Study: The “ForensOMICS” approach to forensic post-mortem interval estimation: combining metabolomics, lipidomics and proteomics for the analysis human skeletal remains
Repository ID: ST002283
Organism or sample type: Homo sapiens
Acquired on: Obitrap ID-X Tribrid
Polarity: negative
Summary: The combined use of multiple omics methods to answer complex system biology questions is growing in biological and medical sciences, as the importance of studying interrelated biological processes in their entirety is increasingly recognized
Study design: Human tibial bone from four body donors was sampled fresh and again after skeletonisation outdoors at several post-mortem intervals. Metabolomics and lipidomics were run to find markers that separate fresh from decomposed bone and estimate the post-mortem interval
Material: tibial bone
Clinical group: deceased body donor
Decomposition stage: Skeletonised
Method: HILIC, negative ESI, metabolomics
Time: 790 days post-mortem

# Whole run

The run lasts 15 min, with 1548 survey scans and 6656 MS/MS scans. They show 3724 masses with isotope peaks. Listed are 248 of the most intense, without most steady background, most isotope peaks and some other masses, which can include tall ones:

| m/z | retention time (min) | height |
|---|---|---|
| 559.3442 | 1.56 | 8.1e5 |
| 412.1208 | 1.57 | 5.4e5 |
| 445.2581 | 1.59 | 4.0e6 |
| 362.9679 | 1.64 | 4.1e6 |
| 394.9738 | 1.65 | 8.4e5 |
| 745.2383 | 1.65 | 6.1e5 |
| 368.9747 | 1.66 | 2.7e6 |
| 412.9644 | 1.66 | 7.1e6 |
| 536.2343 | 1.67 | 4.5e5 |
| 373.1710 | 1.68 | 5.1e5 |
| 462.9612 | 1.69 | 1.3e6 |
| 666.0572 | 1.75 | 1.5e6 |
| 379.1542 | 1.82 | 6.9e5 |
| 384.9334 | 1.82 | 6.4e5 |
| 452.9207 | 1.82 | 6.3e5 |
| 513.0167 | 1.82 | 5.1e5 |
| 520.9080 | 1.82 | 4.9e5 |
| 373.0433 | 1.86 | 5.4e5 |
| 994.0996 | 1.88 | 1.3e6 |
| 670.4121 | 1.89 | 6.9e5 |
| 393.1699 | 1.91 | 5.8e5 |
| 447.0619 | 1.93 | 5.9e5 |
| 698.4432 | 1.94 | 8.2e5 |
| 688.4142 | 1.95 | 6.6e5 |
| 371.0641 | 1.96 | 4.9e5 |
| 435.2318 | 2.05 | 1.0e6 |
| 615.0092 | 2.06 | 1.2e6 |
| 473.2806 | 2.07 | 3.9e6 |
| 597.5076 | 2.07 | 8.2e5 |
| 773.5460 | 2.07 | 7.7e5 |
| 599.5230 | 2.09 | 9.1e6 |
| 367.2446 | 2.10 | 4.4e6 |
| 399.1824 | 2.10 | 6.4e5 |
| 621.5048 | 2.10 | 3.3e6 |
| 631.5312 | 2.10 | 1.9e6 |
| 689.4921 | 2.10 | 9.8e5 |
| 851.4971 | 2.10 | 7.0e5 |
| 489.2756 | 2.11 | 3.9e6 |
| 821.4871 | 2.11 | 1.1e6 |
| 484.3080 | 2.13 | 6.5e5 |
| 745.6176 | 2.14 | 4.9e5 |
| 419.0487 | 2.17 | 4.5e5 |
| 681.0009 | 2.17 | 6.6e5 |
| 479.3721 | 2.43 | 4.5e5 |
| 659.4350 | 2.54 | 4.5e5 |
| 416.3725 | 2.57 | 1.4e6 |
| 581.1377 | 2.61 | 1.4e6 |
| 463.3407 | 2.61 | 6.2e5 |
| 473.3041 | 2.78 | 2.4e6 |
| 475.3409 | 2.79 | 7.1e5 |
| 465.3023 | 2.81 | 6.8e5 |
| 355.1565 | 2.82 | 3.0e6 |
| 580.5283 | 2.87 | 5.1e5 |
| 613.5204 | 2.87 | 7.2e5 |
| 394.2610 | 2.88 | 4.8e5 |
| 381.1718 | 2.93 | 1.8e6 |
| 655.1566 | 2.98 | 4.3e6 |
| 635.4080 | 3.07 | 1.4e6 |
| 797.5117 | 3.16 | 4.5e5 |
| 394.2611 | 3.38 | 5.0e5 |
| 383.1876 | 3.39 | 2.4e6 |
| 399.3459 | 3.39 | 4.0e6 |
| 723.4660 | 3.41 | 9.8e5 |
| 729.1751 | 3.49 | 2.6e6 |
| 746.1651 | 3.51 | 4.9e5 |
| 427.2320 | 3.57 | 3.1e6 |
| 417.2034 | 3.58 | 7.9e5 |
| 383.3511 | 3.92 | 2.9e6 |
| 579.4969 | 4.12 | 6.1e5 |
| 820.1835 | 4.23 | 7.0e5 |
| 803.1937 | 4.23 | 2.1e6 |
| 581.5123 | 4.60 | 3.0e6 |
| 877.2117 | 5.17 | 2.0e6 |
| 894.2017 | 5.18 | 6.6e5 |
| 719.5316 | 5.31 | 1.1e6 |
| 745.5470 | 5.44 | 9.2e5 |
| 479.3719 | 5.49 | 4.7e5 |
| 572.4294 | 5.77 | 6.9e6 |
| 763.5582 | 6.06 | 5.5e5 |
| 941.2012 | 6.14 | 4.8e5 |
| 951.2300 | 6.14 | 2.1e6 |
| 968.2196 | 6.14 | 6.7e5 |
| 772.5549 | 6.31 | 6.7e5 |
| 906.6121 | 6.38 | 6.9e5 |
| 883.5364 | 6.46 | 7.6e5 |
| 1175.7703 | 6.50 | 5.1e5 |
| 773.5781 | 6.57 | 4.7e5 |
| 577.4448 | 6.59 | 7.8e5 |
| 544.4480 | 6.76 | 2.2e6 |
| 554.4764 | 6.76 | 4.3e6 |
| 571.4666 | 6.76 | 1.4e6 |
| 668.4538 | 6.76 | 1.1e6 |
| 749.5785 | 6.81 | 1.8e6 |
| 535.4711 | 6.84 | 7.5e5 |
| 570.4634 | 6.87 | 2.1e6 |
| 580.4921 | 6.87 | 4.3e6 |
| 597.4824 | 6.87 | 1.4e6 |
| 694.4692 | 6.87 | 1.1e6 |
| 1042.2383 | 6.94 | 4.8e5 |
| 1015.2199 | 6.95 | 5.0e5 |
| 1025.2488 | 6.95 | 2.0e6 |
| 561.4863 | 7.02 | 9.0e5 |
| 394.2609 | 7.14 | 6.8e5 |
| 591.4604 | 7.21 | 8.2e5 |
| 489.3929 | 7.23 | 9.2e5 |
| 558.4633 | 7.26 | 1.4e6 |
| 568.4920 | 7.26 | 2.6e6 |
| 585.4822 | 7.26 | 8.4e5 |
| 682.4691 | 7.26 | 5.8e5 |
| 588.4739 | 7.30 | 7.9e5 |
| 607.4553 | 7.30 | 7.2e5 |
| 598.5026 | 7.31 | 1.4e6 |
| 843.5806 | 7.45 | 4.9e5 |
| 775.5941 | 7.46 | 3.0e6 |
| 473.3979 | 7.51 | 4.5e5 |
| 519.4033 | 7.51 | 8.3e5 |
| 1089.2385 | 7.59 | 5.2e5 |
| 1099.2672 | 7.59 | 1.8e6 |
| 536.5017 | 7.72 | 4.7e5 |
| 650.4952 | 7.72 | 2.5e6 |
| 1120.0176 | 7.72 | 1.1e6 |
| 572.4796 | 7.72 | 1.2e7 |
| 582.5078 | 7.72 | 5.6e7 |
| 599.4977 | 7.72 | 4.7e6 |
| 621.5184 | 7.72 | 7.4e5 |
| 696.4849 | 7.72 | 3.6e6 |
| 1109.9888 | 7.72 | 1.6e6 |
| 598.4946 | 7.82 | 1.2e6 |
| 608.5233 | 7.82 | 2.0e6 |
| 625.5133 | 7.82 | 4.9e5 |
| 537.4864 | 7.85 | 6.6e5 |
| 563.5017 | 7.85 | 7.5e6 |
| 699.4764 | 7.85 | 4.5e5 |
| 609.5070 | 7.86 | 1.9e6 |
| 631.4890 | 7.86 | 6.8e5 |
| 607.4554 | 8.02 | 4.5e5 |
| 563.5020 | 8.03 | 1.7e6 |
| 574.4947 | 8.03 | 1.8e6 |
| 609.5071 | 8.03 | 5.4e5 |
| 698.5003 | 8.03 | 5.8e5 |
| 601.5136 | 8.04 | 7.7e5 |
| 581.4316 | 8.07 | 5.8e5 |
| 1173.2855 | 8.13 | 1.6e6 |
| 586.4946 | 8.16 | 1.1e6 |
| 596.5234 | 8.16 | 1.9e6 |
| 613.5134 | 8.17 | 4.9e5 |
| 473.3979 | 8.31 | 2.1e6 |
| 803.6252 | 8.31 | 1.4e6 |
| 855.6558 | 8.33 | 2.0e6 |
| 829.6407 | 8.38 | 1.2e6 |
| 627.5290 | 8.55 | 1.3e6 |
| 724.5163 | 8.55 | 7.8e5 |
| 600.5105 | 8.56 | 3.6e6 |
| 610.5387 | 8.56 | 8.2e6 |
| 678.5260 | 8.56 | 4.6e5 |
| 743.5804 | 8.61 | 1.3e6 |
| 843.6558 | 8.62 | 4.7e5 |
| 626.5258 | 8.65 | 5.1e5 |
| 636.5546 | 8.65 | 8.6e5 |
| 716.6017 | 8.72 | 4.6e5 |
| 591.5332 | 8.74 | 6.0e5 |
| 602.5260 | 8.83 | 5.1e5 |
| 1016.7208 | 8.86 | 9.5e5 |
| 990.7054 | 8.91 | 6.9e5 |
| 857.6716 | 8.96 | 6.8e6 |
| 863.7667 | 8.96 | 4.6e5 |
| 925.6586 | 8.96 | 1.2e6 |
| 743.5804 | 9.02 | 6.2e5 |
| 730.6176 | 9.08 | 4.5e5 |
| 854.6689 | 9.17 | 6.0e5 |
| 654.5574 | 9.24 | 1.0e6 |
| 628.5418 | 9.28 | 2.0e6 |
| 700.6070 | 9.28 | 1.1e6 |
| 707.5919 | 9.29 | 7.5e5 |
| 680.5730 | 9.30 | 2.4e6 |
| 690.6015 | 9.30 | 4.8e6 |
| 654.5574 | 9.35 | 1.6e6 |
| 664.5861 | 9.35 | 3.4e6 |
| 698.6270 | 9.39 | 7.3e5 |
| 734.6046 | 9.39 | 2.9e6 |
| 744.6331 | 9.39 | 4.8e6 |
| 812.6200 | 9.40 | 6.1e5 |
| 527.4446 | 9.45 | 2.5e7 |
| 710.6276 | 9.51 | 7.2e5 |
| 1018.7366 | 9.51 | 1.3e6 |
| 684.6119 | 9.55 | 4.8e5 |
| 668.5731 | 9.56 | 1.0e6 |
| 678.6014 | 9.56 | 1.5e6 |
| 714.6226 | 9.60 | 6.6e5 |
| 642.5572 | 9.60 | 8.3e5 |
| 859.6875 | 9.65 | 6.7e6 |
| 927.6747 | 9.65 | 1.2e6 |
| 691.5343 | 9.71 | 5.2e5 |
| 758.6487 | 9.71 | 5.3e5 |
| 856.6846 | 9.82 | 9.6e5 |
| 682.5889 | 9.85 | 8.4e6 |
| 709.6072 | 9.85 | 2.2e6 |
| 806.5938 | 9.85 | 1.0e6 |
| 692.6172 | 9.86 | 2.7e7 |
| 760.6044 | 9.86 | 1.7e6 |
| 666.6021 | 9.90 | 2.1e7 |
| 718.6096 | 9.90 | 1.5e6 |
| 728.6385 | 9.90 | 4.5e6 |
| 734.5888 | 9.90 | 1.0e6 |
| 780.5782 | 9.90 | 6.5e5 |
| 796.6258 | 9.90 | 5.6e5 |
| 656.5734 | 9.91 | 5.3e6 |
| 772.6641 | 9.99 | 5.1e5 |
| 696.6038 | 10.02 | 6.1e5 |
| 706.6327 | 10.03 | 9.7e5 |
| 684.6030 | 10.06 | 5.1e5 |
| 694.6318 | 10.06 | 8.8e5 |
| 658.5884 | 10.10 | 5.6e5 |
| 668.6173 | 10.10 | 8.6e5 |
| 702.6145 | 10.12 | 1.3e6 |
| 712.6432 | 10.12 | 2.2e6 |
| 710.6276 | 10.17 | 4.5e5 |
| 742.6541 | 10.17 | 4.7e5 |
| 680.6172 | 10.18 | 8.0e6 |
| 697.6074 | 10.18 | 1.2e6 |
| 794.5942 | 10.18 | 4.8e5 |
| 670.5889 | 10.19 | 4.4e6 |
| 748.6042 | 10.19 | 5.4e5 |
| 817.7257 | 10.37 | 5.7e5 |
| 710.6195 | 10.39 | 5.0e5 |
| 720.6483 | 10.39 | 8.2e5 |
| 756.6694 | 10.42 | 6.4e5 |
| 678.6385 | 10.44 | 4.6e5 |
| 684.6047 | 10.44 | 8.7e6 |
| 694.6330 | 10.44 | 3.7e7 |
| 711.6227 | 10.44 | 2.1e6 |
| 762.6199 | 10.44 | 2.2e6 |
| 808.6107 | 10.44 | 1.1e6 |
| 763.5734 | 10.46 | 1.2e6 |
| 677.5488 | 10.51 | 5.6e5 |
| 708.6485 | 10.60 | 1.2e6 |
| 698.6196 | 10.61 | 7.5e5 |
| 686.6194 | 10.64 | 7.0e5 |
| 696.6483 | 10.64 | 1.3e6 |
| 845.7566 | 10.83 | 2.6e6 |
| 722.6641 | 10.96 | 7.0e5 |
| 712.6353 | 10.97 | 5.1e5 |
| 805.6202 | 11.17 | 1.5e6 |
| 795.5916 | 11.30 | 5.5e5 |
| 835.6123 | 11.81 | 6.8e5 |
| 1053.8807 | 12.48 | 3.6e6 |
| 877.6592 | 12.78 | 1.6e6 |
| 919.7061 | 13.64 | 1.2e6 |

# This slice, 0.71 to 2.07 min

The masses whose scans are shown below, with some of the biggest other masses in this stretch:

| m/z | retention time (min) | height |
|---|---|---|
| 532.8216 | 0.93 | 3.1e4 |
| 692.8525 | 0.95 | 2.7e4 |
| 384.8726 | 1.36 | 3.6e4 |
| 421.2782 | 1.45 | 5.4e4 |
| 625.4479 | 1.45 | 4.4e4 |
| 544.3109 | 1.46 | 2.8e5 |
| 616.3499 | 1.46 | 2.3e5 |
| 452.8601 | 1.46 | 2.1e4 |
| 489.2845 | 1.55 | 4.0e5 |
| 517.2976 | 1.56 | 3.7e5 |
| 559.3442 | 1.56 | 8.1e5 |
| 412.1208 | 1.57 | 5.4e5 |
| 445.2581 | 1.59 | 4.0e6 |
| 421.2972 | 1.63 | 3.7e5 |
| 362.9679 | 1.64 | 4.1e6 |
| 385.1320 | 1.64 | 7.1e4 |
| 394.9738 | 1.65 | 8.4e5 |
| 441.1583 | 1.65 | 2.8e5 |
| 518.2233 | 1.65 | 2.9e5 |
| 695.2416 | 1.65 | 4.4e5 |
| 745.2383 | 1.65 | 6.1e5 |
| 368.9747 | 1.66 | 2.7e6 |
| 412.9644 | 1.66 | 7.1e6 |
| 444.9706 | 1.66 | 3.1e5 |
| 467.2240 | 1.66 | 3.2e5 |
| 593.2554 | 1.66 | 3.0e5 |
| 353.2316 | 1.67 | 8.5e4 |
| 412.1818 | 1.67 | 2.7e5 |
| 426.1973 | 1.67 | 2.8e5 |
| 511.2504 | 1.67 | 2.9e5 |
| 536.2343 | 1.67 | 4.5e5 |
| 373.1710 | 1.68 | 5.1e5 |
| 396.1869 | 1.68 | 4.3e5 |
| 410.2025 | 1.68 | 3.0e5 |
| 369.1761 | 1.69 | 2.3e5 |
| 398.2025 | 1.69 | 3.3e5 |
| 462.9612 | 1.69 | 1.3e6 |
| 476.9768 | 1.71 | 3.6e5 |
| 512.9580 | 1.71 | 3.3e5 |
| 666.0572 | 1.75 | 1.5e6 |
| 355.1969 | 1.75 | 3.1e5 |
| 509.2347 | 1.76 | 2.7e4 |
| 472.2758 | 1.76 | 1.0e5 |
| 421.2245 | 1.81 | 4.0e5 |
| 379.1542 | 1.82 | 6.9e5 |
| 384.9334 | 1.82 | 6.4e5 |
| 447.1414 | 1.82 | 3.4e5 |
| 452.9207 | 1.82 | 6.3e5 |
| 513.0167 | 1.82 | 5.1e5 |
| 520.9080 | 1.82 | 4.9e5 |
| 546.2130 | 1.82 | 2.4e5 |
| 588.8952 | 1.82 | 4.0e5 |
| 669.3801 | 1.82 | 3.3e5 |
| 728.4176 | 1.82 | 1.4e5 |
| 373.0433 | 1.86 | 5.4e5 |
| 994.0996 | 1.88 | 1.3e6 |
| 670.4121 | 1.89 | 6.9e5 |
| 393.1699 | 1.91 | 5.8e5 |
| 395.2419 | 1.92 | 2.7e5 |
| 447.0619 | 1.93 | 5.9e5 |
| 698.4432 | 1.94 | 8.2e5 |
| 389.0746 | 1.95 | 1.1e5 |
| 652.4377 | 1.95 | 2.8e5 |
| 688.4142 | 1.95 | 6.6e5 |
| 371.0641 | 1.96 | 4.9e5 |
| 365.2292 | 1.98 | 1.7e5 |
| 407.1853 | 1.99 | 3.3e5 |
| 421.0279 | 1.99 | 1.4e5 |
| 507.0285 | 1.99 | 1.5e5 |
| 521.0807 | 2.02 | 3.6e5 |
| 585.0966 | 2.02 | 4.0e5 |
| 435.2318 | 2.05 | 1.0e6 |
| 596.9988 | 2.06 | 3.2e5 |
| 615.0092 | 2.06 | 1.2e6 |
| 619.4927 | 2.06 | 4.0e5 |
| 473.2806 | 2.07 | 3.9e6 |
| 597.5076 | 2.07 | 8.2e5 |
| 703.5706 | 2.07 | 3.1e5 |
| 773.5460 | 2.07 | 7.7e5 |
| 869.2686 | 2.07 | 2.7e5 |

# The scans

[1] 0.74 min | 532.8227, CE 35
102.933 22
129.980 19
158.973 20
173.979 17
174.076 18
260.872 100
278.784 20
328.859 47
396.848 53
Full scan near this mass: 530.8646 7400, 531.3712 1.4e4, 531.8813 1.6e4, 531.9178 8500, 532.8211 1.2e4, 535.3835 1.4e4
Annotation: Likely inorganic or metal-containing ion. A better scan would help confirm this. (p = 0.76)

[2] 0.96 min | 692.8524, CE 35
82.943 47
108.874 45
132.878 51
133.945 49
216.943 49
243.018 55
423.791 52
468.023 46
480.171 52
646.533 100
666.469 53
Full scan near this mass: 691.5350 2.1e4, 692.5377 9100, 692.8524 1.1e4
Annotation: Likely inorganic or metal-containing ion. (p = 0.65)

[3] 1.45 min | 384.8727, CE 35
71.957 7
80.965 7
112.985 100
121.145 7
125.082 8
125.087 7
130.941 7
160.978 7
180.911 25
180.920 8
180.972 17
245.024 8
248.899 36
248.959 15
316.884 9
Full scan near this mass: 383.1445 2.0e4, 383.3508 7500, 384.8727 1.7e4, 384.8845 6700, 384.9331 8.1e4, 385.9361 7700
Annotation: Likely inorganic or metal-containing ion. (p = 0.80) The spectrum may be mixed.

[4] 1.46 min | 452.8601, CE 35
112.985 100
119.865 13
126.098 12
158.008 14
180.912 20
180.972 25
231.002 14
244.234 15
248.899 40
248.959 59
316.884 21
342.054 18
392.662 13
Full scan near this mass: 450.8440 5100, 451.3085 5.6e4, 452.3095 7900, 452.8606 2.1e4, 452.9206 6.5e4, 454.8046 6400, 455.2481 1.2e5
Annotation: Likely inorganic or metal-containing ion. (p = 0.80) The spectrum may be mixed.

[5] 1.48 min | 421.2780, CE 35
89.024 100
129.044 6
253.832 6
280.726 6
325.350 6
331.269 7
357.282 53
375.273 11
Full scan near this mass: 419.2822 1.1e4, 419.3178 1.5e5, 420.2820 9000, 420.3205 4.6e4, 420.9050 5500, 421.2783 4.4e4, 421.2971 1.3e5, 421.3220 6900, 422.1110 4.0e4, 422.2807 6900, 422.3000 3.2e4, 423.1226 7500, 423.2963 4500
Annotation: Ranked ion formulas (unconfirmed): C25H41O3S-, score 0.44. The spectrum may be mixed.

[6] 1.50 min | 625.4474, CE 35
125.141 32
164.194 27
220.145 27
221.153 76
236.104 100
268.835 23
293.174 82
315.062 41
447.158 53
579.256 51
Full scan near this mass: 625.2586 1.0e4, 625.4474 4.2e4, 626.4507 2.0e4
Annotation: Tentative composition C36H63O8-. The selected precursor is its M+2 isotope peak. (p = 0.52)

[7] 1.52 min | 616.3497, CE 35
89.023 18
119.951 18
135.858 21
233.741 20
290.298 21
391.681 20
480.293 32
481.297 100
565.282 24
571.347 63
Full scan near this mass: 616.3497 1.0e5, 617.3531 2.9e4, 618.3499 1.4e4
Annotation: Ranked ion formulas (unconfirmed): C34H50NO9-, score 0.25; C31H54NO9S-, score 0.13.

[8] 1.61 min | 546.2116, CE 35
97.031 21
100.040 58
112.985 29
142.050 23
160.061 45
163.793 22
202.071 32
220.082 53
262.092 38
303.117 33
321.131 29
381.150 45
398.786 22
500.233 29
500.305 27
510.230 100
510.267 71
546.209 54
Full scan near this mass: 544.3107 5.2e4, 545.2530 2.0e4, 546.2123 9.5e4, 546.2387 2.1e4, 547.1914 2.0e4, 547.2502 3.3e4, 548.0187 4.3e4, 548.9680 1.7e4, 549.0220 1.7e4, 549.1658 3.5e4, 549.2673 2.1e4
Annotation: Tentative composition C19H36N3O15-. (p = 0.62)

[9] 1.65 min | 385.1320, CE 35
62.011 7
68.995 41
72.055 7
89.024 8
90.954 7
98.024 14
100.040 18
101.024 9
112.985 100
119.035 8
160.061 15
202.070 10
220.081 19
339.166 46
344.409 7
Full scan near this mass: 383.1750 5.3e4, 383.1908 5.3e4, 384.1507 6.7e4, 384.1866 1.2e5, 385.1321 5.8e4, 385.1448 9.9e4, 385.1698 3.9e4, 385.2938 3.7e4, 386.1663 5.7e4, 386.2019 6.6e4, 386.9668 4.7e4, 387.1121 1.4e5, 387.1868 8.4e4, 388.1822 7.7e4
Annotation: Unknown. The spectrum may be mixed.

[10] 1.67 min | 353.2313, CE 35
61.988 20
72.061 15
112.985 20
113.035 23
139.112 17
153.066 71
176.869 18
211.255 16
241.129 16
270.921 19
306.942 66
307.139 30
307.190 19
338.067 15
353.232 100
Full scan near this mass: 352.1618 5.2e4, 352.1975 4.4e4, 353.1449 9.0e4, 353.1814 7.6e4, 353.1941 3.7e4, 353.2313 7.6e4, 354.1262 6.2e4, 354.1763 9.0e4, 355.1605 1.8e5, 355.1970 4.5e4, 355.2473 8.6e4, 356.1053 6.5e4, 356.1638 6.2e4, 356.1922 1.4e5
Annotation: The ion is C20H33O5-. A better scan would help confirm this. Some main peaks are unassigned, so the spectrum may be mixed. The spectrum may be mixed.

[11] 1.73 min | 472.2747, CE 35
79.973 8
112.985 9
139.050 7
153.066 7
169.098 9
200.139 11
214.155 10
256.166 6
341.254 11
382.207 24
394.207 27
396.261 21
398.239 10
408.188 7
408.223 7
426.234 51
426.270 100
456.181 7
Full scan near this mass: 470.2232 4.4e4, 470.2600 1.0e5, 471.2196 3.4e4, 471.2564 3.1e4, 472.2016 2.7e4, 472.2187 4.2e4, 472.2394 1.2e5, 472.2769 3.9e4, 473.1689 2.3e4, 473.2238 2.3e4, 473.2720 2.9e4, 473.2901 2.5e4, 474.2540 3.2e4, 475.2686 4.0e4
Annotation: Precursor loses CH2O2 to 426.270, C2H6O to 426.234. Tentative composition C21H38N5O7-. A better scan would help confirm this. (p = 0.90) The spectrum may be mixed.

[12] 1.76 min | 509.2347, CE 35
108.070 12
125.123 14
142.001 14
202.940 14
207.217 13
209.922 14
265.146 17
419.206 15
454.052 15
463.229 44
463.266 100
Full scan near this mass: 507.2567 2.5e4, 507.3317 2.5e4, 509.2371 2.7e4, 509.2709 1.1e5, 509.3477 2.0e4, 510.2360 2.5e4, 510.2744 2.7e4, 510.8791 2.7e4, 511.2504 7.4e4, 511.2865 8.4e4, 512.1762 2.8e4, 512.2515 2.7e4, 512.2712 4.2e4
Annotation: Precursor loses CH2O2 to 463.229. The spectrum may be mixed.

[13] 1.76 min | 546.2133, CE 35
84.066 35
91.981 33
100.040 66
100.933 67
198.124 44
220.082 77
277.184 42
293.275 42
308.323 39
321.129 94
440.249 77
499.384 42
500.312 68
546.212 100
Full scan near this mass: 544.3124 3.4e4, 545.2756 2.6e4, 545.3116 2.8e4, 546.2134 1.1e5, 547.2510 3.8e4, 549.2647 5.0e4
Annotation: Tentative composition C19H36N3O15-. A better scan would help confirm this.

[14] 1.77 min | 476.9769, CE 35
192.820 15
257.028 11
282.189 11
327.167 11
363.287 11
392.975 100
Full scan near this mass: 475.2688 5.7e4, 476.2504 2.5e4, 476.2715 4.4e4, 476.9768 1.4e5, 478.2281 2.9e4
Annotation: Likely inorganic or metal-containing ion. A better scan would help confirm this. (p = 0.78)

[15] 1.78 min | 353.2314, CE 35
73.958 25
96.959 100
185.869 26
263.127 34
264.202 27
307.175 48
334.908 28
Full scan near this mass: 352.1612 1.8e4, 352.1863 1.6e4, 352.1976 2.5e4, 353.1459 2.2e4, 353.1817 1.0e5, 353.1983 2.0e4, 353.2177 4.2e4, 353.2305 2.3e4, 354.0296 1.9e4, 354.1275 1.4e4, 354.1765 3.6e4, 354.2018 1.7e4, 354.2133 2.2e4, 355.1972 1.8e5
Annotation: The ion is C20H33O5-. A better scan would help confirm this. The spectrum may be mixed.

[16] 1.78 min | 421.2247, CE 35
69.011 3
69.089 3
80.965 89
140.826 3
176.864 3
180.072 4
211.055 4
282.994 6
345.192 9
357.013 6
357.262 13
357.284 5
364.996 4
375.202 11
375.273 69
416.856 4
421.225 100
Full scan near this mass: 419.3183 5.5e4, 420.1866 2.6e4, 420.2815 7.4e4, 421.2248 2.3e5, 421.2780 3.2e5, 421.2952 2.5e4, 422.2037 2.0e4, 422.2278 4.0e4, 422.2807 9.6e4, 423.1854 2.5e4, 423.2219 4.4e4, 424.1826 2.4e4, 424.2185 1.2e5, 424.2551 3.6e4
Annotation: Likely Docusate, CCCCC(CC)COC(=O)CC(C(=O)OCC(CC)CCCC)S(=O)(=O)O or a close isomer (C20H38O7S, [M-H]-). A better scan would help confirm this. (p = 0.73) The spectrum may be mixed.
Structure candidates for C20H38O7S [M-H]-, most likely first: Docusate, CCCCC(CC)COC(=O)CC(C(=O)OCC(CC)CCCC)S(=O)(=O)O (46%) | 1,4-dioctoxy-1,4-dioxobutane-2-sulfonic acid, CCCCCCCCOC(=O)CC(C(=O)OCCCCCCCC)S(=O)(=O)O (9%) | CC(COC(=O)CC(C(=O)OCC(C)CC(C)(C)C)S(=O)(=O)O)CC(C)(C)C (6%) | 1,4-di(octan-3-yloxy)-1,4-dioxobutane-2-sulfonic acid, CCCCCC(CC)OC(=O)CC(C(=O)OC(CC)CCCCC)S(=O)(=O)O (4%) | 2,3-bis(2-ethylhexyl)-2-sulfobutanedioic acid, CCCCC(CC)CC(C(=O)O)C(CC(CC)CCCC)(C(=O)O)S(=O)(=O)O (3%) | other (32%)

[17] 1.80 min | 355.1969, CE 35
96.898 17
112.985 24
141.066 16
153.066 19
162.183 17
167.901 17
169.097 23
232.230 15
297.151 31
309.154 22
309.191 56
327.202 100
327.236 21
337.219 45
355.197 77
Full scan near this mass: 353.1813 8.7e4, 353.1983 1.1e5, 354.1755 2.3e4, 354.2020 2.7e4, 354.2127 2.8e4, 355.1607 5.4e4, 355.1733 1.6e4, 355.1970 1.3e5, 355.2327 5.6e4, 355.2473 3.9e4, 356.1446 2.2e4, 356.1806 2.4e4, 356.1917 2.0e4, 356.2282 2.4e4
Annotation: Precursor loses CO to 327.202, CH2O2 to 309.191. The spectrum may be mixed.

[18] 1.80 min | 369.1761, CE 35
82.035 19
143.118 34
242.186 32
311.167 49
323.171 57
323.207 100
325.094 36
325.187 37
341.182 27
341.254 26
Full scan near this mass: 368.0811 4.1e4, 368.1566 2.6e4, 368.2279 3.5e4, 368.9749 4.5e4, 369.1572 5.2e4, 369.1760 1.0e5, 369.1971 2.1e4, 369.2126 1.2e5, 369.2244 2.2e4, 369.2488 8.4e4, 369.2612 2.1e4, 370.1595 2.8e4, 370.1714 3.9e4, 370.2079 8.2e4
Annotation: Precursor loses CO2 to 325.187, CH2O2 to 323.171. The spectrum may be mixed.

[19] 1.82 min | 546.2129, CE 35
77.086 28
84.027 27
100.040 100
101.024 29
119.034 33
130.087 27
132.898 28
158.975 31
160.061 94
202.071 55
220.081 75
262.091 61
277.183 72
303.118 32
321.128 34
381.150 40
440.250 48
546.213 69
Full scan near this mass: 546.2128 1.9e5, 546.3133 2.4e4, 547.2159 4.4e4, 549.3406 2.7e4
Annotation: [M+HCOO]- of C18H35N3O13; best candidate, uncertain: Glucosaminide, NC1C(OC2C(CO)OC(OC3C(CO)OC(O)C(N)C3O)C(N)C2O)OC(CO)C(O)C1O. (p = 0.70).
Structure candidates for C18H35N3O13 [M+HCOO]-, most likely first: Glucosaminide, NC1C(OC2C(CO)OC(OC3C(CO)OC(O)C(N)C3O)C(N)C2O)OC(CO)C(O)C1O (70%) | Chitintriose, NC(C=O)C(O)C(OC1OC(CO)C(OC2OC(CO)C(O)C(O)C2N)C(O)C1N)C(O)CO (4%) | other (26%)

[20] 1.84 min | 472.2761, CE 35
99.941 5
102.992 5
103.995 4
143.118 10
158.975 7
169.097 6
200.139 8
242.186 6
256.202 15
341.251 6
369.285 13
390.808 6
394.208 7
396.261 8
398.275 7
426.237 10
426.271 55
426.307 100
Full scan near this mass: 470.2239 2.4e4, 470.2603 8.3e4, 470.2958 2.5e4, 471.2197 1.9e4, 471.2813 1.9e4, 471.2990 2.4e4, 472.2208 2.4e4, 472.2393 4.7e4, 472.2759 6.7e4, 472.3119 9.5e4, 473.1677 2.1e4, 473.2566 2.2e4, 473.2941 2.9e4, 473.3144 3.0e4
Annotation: Precursor loses CH2O2 to 426.271. Tentative composition C21H38N5O7-. A better scan would help confirm this. Some main peaks are unassigned, so the spectrum may be mixed. The spectrum may be mixed.

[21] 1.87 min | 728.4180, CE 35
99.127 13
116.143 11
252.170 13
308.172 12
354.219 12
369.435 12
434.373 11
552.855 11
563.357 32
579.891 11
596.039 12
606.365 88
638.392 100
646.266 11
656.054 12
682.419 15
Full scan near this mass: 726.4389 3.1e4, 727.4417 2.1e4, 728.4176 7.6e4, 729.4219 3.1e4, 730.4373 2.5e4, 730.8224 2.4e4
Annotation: Ranked ion formulas (unconfirmed): C44H58NO8-, score 0.26; C37H62NO13-, score 0.15.

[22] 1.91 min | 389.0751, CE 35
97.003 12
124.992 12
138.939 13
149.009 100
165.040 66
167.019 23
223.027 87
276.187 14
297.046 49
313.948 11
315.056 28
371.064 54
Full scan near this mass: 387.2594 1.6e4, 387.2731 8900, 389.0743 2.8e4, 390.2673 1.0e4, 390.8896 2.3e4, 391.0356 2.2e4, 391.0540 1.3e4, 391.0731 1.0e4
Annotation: Precursor loses H2O to 371.064. Ranked ion formulas (unconfirmed): C17H17N4O3S2-, score 0.25.

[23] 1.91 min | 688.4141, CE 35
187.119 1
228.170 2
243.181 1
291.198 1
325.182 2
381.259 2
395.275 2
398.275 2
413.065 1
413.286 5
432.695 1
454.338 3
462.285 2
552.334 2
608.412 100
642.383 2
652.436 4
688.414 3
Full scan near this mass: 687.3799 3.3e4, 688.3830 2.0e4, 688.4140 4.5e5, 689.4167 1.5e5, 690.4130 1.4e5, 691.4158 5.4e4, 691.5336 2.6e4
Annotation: Likely formula C32H59N7O7 ([M+Cl]-, ion C32H59ClN7O7-). (p = 0.85)

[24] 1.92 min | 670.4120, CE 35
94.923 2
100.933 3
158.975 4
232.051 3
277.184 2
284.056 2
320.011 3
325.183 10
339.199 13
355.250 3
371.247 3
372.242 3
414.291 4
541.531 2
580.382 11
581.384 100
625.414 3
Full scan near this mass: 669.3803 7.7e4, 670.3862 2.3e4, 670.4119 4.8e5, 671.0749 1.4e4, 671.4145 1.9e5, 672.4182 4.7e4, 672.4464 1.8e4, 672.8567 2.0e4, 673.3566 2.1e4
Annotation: The ion is C31H56N7O9-. A better scan would help confirm this. (p = 0.91)

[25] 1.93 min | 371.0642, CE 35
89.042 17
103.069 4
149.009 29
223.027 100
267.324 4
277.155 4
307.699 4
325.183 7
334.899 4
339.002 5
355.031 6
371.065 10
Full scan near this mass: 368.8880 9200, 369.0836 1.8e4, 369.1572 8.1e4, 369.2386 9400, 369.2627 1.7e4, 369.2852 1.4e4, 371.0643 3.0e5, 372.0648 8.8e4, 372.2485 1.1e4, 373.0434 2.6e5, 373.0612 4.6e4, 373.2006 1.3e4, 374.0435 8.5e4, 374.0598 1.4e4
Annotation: Ranked ion formulas (unconfirmed): C16H19O6S2-, score 0.11; C13H15N4O7S-, score 0.08.

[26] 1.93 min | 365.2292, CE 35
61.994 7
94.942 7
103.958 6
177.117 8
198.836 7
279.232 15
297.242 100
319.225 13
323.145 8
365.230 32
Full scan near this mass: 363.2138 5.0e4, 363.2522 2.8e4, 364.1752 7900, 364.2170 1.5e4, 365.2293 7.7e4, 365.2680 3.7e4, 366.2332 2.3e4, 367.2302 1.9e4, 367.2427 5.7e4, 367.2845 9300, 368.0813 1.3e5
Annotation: Precursor loses CH2O2 to 319.225. Ranked ion formulas (unconfirmed): C21H33O5-, score 0.18.

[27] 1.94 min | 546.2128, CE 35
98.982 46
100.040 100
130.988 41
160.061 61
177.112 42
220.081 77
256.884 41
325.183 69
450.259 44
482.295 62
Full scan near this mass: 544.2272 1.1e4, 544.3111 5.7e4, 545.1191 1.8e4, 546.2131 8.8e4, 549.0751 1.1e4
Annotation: Fragments: 325.183 C14H29O8-, 220.081 C8H14NO6-, 100.040 C4H6NO2-. [M+HCOO]- of C18H35N3O13, probably Glucosaminide, NC1C(OC2C(CO)OC(OC3C(CO)OC(O)C(N)C3O)C(N)C2O)OC(CO)C(O)C1O. (p = 0.71).
Structure candidates for C18H35N3O13 [M+HCOO]-, most likely first: Glucosaminide, NC1C(OC2C(CO)OC(OC3C(CO)OC(O)C(N)C3O)C(N)C2O)OC(CO)C(O)C1O (71%) | other (29%)

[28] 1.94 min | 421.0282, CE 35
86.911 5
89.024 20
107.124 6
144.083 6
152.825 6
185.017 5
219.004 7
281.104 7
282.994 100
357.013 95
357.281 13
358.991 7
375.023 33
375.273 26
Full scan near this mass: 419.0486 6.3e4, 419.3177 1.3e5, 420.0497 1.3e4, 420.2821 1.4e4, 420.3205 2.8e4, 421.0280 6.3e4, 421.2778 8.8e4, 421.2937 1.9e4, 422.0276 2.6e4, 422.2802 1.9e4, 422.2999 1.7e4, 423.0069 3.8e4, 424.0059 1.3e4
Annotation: Precursor loses CH2O2 to 375.023, CH2O2 + H2O to 357.013. The spectrum may be mixed.

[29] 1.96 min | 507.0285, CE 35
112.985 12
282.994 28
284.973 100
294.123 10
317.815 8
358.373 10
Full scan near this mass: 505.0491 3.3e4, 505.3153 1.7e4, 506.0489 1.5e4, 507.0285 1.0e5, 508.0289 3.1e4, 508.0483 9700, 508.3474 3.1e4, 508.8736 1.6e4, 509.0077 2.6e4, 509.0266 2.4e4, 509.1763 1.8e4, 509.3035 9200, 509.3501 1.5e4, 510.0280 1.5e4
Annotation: Likely inorganic or metal-containing ion. (p = 0.80)

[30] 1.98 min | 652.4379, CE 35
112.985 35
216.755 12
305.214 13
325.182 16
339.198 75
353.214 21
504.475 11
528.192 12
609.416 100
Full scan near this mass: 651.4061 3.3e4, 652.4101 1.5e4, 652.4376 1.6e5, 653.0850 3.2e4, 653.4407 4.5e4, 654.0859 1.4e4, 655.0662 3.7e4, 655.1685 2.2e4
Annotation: Elutes with scan 23, and the two masses fit one molecule, C32H59N7O7, as [M+Cl]- there and [M-H]- here. The ion is then C32H58N7O7-.

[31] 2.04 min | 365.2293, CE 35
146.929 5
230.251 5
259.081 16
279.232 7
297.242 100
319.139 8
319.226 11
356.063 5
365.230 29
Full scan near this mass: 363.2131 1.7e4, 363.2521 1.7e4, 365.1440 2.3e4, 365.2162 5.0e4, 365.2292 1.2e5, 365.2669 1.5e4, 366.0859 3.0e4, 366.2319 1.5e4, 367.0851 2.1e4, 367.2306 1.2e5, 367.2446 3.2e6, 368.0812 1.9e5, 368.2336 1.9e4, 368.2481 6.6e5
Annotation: Likely metal adduct ion. (p = 0.54)

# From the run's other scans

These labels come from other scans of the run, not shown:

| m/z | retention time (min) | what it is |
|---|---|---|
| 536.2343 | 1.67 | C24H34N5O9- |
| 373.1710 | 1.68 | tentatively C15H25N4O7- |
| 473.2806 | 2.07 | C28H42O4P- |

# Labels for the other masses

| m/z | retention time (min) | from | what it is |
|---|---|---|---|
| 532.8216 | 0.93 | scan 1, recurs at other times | probably an inorganic or metal-containing ion (perhaps background, or a peak's tail) |
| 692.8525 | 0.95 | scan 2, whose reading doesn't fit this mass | not assigned |
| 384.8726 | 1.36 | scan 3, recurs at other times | probably an inorganic or metal-containing ion (perhaps background, or a peak's tail) |
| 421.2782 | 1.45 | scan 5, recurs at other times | not assigned (perhaps background, or a peak's tail) |
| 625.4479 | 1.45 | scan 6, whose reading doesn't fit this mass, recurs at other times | not assigned (perhaps background, or a peak's tail) |
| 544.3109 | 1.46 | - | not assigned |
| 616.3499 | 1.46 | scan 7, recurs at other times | not assigned (perhaps background, or a peak's tail) |
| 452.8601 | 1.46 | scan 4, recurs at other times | probably an inorganic or metal-containing ion (perhaps background, or a peak's tail) |
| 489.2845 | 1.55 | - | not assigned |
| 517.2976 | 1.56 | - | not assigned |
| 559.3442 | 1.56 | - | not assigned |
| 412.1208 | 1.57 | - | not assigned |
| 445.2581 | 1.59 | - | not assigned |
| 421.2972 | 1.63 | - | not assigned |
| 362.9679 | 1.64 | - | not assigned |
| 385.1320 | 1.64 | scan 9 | not assigned |
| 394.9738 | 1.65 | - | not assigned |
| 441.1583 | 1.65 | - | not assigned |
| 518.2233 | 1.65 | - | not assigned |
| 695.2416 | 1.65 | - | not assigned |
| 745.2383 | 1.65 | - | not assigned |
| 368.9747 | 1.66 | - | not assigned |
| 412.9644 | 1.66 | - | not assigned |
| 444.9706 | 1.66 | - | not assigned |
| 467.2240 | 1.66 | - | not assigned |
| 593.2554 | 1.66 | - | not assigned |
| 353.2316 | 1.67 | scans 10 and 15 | probably C20H33O5- (the spectrum may be mixed) |
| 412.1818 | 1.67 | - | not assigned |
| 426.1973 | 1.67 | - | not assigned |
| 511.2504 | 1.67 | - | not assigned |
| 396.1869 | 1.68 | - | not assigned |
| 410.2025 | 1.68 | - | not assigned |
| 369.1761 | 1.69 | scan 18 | not assigned |
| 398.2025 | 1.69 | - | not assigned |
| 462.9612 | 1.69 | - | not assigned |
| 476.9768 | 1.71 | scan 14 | probably an inorganic or metal-containing ion |
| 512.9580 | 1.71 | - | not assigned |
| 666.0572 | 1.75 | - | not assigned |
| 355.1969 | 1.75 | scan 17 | not assigned |
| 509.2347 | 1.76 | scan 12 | not assigned |
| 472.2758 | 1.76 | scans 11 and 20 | tentatively C21H38N5O7- (the spectrum may be mixed) |
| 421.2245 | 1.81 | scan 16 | likely Docusate or an isomer, C20H38O7S [M-H]- (the spectrum may be mixed), usually a lab contaminant |
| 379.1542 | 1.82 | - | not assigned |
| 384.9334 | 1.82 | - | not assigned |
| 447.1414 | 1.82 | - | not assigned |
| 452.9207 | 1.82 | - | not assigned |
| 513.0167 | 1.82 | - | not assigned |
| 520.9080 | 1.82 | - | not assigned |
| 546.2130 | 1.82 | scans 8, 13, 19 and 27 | likely Glucosaminide, C18H35N3O13 [M+HCOO]- |
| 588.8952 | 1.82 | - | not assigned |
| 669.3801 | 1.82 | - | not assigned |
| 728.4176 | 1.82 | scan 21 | not assigned |
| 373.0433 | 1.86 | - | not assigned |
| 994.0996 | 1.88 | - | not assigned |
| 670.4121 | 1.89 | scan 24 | probably C31H56N7O9- |
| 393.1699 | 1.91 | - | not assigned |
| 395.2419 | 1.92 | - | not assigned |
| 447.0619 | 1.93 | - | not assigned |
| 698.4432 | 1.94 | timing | probably [M+HCOO]- of the molecule that gives 688.4142 (C32H59N7O7) |
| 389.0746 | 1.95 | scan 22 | not assigned |
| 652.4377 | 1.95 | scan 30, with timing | probably [M-H]- of the molecule that gives 688.4142 (C32H59N7O7) |
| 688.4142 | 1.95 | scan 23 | probably C32H59N7O7 [M+Cl]- |
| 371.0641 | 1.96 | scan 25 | not assigned |
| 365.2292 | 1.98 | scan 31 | probably a metal adduct ion |
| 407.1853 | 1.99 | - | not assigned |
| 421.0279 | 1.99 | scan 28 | not assigned |
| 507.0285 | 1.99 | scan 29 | probably an inorganic or metal-containing ion |
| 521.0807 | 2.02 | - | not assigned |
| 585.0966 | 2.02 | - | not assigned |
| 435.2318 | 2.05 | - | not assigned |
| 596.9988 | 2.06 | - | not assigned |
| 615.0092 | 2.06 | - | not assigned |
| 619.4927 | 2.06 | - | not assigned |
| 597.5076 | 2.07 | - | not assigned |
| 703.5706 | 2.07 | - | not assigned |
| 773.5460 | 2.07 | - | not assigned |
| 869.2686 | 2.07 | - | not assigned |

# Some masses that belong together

- At 1.95 min, 3 masses probably come from one molecule, C32H59N7O7: 688.4142 [M+Cl]-, 652.4377 [M-H]- and 698.4432 [M+HCOO]-.